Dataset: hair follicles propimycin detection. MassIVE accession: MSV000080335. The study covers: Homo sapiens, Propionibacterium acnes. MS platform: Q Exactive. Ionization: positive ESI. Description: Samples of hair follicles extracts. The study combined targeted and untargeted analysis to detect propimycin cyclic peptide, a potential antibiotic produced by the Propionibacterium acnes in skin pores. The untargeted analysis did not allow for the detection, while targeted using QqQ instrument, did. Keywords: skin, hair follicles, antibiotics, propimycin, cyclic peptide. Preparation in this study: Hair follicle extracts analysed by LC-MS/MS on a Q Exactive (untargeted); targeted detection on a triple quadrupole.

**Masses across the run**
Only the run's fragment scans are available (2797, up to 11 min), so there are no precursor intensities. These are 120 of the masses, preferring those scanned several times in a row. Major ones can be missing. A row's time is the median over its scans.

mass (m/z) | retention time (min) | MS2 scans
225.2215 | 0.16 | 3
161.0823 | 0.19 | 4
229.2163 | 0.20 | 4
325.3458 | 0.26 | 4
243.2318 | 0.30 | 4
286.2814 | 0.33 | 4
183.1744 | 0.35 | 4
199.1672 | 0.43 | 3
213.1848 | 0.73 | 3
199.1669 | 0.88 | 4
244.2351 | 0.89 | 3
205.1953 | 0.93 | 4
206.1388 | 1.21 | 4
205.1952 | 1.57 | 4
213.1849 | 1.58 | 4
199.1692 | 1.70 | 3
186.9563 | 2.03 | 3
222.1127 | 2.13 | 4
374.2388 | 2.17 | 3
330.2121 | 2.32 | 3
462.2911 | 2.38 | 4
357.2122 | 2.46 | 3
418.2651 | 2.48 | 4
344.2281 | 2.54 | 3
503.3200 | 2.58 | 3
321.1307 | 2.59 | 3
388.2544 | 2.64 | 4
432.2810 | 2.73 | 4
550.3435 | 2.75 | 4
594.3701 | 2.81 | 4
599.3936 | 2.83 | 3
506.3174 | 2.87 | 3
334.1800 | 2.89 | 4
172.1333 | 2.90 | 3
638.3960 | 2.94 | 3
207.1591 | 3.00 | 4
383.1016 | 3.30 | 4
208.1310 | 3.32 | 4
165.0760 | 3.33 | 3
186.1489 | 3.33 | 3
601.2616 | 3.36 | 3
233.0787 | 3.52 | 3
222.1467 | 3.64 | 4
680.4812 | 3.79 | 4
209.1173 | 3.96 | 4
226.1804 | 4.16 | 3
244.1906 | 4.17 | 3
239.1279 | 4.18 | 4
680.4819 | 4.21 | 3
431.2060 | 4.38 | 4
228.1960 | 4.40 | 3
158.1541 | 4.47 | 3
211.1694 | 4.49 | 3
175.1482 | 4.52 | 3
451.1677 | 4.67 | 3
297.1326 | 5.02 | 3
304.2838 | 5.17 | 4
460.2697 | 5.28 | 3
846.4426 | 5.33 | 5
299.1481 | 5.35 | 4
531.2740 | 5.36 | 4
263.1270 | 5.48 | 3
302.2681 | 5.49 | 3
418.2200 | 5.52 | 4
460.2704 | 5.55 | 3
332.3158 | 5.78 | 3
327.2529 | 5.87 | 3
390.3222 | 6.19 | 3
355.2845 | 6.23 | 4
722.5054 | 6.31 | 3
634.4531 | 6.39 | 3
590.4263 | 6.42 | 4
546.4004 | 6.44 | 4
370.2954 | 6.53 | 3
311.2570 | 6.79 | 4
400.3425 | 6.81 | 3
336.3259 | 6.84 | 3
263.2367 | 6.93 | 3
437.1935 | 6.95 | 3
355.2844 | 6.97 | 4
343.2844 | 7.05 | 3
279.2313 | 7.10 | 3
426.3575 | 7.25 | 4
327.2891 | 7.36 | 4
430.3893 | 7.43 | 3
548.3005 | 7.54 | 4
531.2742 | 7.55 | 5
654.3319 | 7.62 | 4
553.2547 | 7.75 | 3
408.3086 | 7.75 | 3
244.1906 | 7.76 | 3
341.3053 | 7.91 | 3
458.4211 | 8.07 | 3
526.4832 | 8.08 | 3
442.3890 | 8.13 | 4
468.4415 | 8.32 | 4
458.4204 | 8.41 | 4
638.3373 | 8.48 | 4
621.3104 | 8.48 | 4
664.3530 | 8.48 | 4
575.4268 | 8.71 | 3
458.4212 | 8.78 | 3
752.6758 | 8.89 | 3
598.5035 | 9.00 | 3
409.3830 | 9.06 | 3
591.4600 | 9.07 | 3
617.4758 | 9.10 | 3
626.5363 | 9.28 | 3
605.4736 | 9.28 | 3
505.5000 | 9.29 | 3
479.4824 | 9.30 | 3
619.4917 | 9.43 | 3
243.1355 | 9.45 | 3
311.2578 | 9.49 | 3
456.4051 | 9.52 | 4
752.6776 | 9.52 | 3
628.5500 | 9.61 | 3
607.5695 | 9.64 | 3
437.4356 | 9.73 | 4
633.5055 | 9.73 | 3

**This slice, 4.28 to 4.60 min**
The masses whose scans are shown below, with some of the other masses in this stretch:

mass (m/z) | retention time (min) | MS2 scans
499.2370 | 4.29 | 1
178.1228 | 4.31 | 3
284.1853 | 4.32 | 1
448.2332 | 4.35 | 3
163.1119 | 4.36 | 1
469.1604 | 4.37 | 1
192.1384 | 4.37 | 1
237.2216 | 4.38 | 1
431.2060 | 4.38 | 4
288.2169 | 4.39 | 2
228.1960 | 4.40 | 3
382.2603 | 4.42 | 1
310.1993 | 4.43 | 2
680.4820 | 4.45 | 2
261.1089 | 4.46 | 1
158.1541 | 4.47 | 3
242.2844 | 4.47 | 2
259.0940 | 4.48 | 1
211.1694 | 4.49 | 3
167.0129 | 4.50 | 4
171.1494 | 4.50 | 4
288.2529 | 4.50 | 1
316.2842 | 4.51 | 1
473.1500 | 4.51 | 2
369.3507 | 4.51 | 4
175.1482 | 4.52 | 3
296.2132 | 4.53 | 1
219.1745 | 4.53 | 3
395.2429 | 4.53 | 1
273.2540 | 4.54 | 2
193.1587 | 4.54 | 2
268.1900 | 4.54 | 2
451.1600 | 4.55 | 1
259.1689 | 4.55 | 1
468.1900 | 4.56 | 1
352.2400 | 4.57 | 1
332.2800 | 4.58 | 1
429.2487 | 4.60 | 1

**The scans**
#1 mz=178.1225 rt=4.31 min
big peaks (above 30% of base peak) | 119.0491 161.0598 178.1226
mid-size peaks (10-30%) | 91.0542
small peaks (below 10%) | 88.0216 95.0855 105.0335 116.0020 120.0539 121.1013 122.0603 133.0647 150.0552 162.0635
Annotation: Ion formula C11H16NO+; adduct and structure open.
Peak formulas, by exact mass:
- m/z 91.0542 C7H7+ (loss of C4H9NO)
- m/z 95.0855 C7H11+ (loss of C4H5NO)
- m/z 105.0335 C7H5O+ (loss of C4H11N)
- m/z 119.0491 C8H7O+ (loss of C3H9N)
- m/z 122.0603 C7H8NO+ (loss of C4H8)
- m/z 133.0647 C9H9O+ (loss of C2H7N)
- m/z 178.1226 C11H16NO+ (precursor)

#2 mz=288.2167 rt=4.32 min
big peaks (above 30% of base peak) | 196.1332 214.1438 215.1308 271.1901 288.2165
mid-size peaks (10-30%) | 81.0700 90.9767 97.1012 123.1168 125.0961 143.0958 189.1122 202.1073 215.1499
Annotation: Ion formula C15H30NO4+; adduct and structure open.
Peak formulas, by exact mass:
- m/z 81.0700 C6H9+
- m/z 97.1012 C7H13+
- m/z 125.0961 C8H13O+
- m/z 189.1122 C9H17O4+ (loss of C6H13N)
- m/z 202.1073 C9H16NO4+ (loss of C6H14)
- m/z 214.1438 C11H20NO3+ (loss of C4H10O)
- m/z 271.1901 C15H27O4+ (loss of NH3)
- m/z 288.2165 C15H30NO4+ (precursor)

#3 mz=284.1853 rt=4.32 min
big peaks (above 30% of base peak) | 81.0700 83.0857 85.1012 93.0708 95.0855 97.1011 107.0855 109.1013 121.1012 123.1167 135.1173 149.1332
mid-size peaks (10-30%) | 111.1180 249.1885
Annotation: Ion formula C15H26NO4+; adduct and structure open.
Peak formulas, by exact mass:
- m/z 81.0700 C6H9+
- m/z 83.0857 C6H11+
- m/z 85.1012 C6H13+
- m/z 93.0708 C7H9+
- m/z 95.0855 C7H11+
- m/z 97.1011 C7H13+
- m/z 107.0855 C8H11+
- m/z 109.1013 C8H13+
- m/z 149.1332 C11H17+

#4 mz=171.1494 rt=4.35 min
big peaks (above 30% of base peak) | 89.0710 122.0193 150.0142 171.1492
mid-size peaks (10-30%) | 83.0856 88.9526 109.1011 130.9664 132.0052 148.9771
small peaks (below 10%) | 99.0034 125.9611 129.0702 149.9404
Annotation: Tentative composition C9H19N2O+. The call may need more than this one scan.

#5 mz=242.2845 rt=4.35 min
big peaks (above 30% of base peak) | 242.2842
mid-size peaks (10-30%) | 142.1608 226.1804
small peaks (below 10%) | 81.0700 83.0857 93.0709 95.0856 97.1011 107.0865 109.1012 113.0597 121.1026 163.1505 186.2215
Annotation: Tentative composition C16H36N+. A better scan would help confirm this.

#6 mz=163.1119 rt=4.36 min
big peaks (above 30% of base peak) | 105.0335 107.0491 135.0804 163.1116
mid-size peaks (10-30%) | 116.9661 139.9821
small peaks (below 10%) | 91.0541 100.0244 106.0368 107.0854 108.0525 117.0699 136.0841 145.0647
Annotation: Ion formula C11H15O+; adduct and structure open.
Peak formulas, by exact mass:
- m/z 105.0335 C7H5O+ (loss of C4H10)
- m/z 107.0491 C7H7O+ (loss of C4H8)
- m/z 107.0854 C8H11+ (loss of C3H4O)
- m/z 135.0804 C9H11O+ (loss of C2H4)
- m/z 163.1116 C11H15O+ (precursor)
Possible structures for C11H16O2 [M+H-H2O]+ (probability):
- 1-(4-ethoxyphenyl)propan-1-ol, CCOc1ccc(C(O)CC)cc1 (0.17)
- other (0.83)

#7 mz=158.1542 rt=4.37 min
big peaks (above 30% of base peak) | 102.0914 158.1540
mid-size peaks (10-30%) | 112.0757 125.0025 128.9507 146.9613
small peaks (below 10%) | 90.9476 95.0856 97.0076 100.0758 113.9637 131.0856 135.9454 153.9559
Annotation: Tentative composition C9H20NO+.

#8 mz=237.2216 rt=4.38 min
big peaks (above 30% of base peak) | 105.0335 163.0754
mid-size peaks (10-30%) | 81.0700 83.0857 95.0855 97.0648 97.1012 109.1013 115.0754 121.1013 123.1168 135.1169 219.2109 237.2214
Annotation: Ion formula C16H29O+; adduct and structure open.

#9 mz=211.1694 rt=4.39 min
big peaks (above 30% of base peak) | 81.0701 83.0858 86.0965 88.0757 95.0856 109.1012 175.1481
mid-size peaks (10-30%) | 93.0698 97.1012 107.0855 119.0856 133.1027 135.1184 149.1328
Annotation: Losses from the precursor: 2 H2O to 175.1481. By mass alone: 149.1328 C11H17+, 109.1012 C8H13+, 107.0855 C8H11+, 97.1012 C7H13+, 95.0856 C7H11+, 93.0698 C7H9+, 83.0858 C6H11+, 81.0701 C6H9+. No confident formula. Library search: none.

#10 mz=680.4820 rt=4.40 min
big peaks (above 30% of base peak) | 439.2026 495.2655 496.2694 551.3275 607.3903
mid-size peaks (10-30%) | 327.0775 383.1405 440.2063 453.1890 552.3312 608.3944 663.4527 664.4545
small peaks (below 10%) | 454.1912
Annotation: [M+NH4]+ of C42H63O4P, probably Tris(2,4-di-tert-butylphenyl)phosphate, CC(C)(C)c1ccc(OP(=O)(Oc2ccc(C(C)(C)C)cc2C(C)(C)C)Oc2ccc(C(C)(C)C)cc2C(C)(C)C)c(C(C)(C)C)c1. Likely class: Organic phosphoric acids and derivatives.
Peak formulas, by exact mass:
- m/z 327.0775 C18H16O4P+
- m/z 383.1405 C22H24O4P+
- m/z 439.2026 C26H32O4P+
- m/z 495.2655 C30H40O4P+
- m/z 551.3275 C34H48O4P+
- m/z 607.3903 C38H56O4P+ (loss of C4H11N)
- m/z 663.4527 C42H64O4P+ (loss of NH3)
Possible structures for C42H63O4P [M+NH4]+ (probability):
- Tris(2,4-di-tert-butylphenyl)phosphate, CC(C)(C)c1ccc(OP(=O)(Oc2ccc(C(C)(C)C)cc2C(C)(C)C)Oc2ccc(C(C)(C)C)cc2C(C)(C)C)c(C(C)(C)C)c1 (0.85)
- other (0.15)

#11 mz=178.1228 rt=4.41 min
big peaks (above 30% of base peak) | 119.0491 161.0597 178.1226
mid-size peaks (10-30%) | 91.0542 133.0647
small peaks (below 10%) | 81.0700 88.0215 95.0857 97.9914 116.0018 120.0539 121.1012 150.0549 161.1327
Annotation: Ion formula C11H16NO+; adduct and structure open.
Peak formulas, by exact mass:
- m/z 81.0700 C6H9+ (loss of C5H7NO)
- m/z 91.0542 C7H7+ (loss of C4H9NO)
- m/z 95.0857 C7H11+ (loss of C4H5NO)
- m/z 119.0491 C8H7O+ (loss of C3H9N)
- m/z 133.0647 C9H9O+ (loss of C2H7N)
- m/z 178.1226 C11H16NO+ (precursor)

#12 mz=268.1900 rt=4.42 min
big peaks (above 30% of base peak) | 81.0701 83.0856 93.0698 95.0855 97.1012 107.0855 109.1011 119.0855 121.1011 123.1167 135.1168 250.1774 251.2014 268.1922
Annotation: Tentative composition C15H26NO3+. A better scan would help confirm this.
Peak formulas, by exact mass:
- m/z 81.0701 C6H9+
- m/z 83.0856 C6H11+
- m/z 93.0698 C7H9+
- m/z 95.0855 C7H11+
- m/z 97.1012 C7H13+
- m/z 107.0855 C8H11+
- m/z 109.1011 C8H13+
- m/z 119.0855 C9H11+
- m/z 268.1922 C15H26NO3+ (precursor)

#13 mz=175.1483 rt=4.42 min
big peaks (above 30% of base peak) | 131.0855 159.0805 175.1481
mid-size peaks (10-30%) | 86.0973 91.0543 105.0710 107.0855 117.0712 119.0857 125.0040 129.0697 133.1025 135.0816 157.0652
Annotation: Losses from the precursor: C3H6 to 133.1025, C4H8 to 119.0857, C5H8 to 107.0855. By mass alone: 131.0855 C10H11+, 119.0857 C9H11+, 107.0855 C8H11+, 91.0543 C7H7+. Often a marker: 91.0543 (benzyl or tropylium); isomers are possible. No confident formula. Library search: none.

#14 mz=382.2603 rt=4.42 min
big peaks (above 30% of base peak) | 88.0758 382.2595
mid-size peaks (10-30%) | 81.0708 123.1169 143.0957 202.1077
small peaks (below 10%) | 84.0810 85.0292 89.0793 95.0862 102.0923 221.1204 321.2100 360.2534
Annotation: Tentative composition C21H36NO5+.
Peak formulas, by exact mass:
- m/z 81.0708 C6H9+
- m/z 84.0810 C5H10N+
- m/z 85.0292 C4H5O2+
- m/z 88.0758 C4H10NO+
- m/z 102.0923 C5H12NO+
- m/z 202.1077 C9H16NO4+
- m/z 382.2595 C21H36NO5+ (precursor)

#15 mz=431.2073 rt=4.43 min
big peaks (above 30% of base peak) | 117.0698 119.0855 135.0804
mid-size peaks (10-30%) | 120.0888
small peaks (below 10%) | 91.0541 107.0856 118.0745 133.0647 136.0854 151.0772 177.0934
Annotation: Tentative composition C24H31O7+.
Peak formulas, by exact mass:
- m/z 107.0856 C8H11+
- m/z 117.0698 C9H9+
- m/z 119.0855 C9H11+
- m/z 133.0647 C9H9O+
- m/z 135.0804 C9H11O+

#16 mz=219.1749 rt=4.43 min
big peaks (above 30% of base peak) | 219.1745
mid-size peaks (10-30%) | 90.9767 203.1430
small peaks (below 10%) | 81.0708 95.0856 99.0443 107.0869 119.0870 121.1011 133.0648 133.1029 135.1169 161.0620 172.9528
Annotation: Ion formula C15H23O+; adduct and structure open.

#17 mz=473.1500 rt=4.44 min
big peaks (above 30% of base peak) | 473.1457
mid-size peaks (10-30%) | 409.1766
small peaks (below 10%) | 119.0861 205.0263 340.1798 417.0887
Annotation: Losses from the precursor: C4H8 to 417.0887. By mass alone: 119.0861 C9H11+. Tentative formulas, best first: C21H31O8P2+, score 0.41. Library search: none.

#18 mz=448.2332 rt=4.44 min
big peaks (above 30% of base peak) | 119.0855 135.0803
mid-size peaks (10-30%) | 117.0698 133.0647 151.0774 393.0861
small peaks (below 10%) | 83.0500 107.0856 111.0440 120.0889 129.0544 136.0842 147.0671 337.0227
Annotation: Tentative composition C24H34NO7+.
Peak formulas, by exact mass:
- m/z 83.0500 C5H7O+
- m/z 107.0856 C8H11+
- m/z 111.0440 C6H7O2+
- m/z 117.0698 C9H9+
- m/z 119.0855 C9H11+
- m/z 129.0544 C6H9O3+
- m/z 133.0647 C9H9O+
- m/z 135.0803 C9H11O+

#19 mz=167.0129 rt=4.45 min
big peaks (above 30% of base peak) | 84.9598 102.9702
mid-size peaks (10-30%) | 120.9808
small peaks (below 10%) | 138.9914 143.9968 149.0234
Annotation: Reads as inorganic or metal-containing ion.

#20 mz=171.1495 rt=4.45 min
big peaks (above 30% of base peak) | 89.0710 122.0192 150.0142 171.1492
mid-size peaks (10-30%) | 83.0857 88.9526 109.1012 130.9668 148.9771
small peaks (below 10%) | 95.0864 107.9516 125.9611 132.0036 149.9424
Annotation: Tentative composition C9H19N2O+. The call may need more than this one scan.

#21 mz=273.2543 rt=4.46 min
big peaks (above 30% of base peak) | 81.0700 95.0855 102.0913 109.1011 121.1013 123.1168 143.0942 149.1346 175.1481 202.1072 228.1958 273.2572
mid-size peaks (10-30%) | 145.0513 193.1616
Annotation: Tentative composition C15H33N2O2+. A better scan would help confirm this.
Peak formulas, by exact mass:
- m/z 81.0700 C6H9+
- m/z 95.0855 C7H11+
- m/z 102.0913 C5H12NO+
- m/z 109.1011 C8H13+
- m/z 228.1958 C13H26NO2+ (loss of C2H7N)

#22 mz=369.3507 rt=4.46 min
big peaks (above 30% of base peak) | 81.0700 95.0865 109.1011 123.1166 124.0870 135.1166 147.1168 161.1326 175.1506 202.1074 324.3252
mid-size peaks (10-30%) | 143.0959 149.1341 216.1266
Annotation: By mass alone: 161.1326 C12H17+, 147.1168 C11H15+, 109.1011 C8H13+, 95.0865 C7H11+, 81.0700 C6H9+. No confident formula. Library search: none.

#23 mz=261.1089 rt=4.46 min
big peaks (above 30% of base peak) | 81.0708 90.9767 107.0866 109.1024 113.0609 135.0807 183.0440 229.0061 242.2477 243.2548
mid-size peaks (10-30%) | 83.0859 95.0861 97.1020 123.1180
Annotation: By mass alone: 135.0807 C9H11O+, 97.1020 C7H13+, 95.0861 C7H11+, 83.0859 C6H11+, 81.0708 C6H9+. No confident formula. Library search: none.

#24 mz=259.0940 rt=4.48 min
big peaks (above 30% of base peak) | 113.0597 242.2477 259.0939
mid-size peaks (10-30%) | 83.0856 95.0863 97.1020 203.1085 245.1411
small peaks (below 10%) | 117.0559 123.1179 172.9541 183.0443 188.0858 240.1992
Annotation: Tentative composition C13H16NaO4+.

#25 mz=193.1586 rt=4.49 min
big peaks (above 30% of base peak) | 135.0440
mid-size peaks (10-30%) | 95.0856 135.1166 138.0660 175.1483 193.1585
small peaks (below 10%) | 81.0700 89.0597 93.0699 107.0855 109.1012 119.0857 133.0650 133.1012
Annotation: Ion formula C13H21O+; adduct and structure open. May be an in-source fragment. Much of the strong signal is not assigned to this ion.

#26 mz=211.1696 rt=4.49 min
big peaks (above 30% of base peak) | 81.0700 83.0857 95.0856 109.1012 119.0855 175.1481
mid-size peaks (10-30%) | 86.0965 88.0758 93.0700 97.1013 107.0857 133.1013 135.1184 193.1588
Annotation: Losses from the precursor: H2O to 193.1588, 2 H2O to 175.1481. By mass alone: 109.1012 C8H13+, 107.0857 C8H11+, 97.1013 C7H13+, 95.0856 C7H11+, 93.0700 C7H9+, 83.0857 C6H11+, 81.0700 C6H9+. No confident formula. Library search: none.

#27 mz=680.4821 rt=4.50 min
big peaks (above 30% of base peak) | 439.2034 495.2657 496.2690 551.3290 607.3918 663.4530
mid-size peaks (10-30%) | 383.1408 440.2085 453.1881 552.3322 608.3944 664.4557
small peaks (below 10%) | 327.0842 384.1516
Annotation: [M+NH4]+ of C42H63O4P, probably Tris(2,4-di-tert-butylphenyl)phosphate, CC(C)(C)c1ccc(OP(=O)(Oc2ccc(C(C)(C)C)cc2C(C)(C)C)Oc2ccc(C(C)(C)C)cc2C(C)(C)C)c(C(C)(C)C)c1. Likely class: Organic phosphoric acids and derivatives.
Peak formulas, by exact mass:
- m/z 383.1408 C22H24O4P+
- m/z 439.2034 C26H32O4P+
- m/z 495.2657 C30H40O4P+
- m/z 551.3290 C34H48O4P+
- m/z 607.3918 C38H56O4P+ (loss of C4H11N)
- m/z 663.4530 C42H64O4P+ (loss of NH3)
Possible structures for C42H63O4P [M+NH4]+ (probability):
- Tris(2,4-di-tert-butylphenyl)phosphate, CC(C)(C)c1ccc(OP(=O)(Oc2ccc(C(C)(C)C)cc2C(C)(C)C)Oc2ccc(C(C)(C)C)cc2C(C)(C)C)c(C(C)(C)C)c1 (0.86)
- other (0.14)

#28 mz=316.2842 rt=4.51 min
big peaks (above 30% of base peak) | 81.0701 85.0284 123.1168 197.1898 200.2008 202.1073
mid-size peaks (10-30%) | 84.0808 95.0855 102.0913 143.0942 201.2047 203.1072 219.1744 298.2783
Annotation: By mass alone: 95.0855 C7H11+, 85.0284 C4H5O2+, 84.0808 C5H10N+, 81.0701 C6H9+. No confident formula. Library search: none.

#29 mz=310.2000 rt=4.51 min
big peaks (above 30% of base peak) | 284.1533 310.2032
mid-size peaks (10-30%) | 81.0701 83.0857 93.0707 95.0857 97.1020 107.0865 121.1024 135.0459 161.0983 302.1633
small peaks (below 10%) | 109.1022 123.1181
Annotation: By mass alone: 97.1020 C7H13+, 95.0857 C7H11+, 93.0707 C7H9+, 83.0857 C6H11+, 81.0701 C6H9+. No confident formula. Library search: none.

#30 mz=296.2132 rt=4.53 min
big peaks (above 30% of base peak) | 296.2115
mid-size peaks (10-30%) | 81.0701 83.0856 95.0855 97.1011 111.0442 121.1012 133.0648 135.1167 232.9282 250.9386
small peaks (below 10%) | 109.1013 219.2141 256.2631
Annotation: By mass alone: 109.1013 C8H13+, 97.1011 C7H13+, 95.0855 C7H11+, 83.0856 C6H11+, 81.0701 C6H9+. No confident formula. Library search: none.

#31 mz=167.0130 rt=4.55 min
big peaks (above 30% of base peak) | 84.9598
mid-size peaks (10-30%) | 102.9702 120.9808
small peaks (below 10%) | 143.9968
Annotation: Reads as inorganic or metal-containing ion.

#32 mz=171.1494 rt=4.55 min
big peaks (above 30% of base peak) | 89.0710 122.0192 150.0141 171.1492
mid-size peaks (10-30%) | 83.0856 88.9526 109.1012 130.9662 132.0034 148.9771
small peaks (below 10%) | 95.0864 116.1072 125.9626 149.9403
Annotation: Tentative composition C9H19N2O+. The call may need more than this one scan.

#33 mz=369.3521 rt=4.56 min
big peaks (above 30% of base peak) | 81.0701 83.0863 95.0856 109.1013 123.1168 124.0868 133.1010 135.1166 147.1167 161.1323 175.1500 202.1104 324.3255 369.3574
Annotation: By mass alone: 161.1323 C12H17+, 147.1167 C11H15+, 133.1010 C10H13+, 124.0868 C6H10N3+, 109.1013 C8H13+, 95.0856 C7H11+, 83.0863 C6H11+, 81.0701 C6H9+. No confident formula. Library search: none.

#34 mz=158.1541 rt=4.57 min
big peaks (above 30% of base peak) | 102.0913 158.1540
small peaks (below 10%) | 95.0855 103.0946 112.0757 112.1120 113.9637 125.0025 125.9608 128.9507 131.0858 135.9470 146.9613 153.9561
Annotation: C9H20NO+; most likely C9H19NO as [M+H]+. No structure assigned.
Peak formulas, by exact mass:
- m/z 95.0855 C7H11+
- m/z 102.0913 C5H12NO+ (loss of C4H8)
- m/z 112.1120 C7H14N+ (loss of C2H6O)
- m/z 158.1540 C9H20NO+ (precursor)

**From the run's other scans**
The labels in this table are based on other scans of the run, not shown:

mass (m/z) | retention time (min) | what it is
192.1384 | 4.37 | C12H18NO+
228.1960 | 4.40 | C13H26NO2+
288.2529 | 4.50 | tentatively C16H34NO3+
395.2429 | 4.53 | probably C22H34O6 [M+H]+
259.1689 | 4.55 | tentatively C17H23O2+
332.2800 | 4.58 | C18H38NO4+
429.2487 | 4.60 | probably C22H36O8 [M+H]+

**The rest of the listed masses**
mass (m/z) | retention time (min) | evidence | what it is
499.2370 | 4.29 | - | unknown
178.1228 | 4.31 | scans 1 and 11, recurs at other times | C11H16NO+ (perhaps background, or a peak's tail)
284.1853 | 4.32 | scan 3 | C15H26NO4+
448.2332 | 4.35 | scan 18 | tentatively C24H34NO7+
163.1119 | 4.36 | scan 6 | C11H15O+
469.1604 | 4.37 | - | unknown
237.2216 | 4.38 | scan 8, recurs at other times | probably C16H29O+ (perhaps background, or a peak's tail)
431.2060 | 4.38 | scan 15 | tentatively C24H31O7+
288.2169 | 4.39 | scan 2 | C15H30NO4+
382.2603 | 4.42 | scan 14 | tentatively C21H36NO5+
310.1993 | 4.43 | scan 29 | unknown
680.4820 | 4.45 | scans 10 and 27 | likely Tris(2,4-di-tert-butylphenyl)phosphate, C42H63O4P [M+NH4]+, usually a lab contaminant
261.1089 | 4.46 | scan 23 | unknown
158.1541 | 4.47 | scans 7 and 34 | probably C9H19NO [M+H]+
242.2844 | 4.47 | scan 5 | tentatively C16H36N+
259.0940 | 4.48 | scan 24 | tentatively C13H16NaO4+
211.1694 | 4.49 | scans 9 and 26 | unknown
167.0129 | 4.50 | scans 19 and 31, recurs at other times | probably an inorganic or metal-containing ion (perhaps background, or a peak's tail)
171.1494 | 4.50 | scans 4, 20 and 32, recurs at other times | tentatively C9H19N2O+ (perhaps background, or a peak's tail)
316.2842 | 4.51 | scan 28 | unknown
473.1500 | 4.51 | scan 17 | unknown
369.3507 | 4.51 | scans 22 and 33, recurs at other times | unknown (perhaps background, or a peak's tail)
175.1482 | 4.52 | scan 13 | unknown
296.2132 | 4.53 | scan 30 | unknown
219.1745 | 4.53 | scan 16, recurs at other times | probably C15H23O+ (perhaps background, or a peak's tail)
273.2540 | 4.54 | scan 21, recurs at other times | tentatively C15H33N2O2+ (perhaps background, or a peak's tail)
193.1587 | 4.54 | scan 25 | probably C13H21O+ (the spectrum may be mixed)
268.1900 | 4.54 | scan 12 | tentatively C15H26NO3+
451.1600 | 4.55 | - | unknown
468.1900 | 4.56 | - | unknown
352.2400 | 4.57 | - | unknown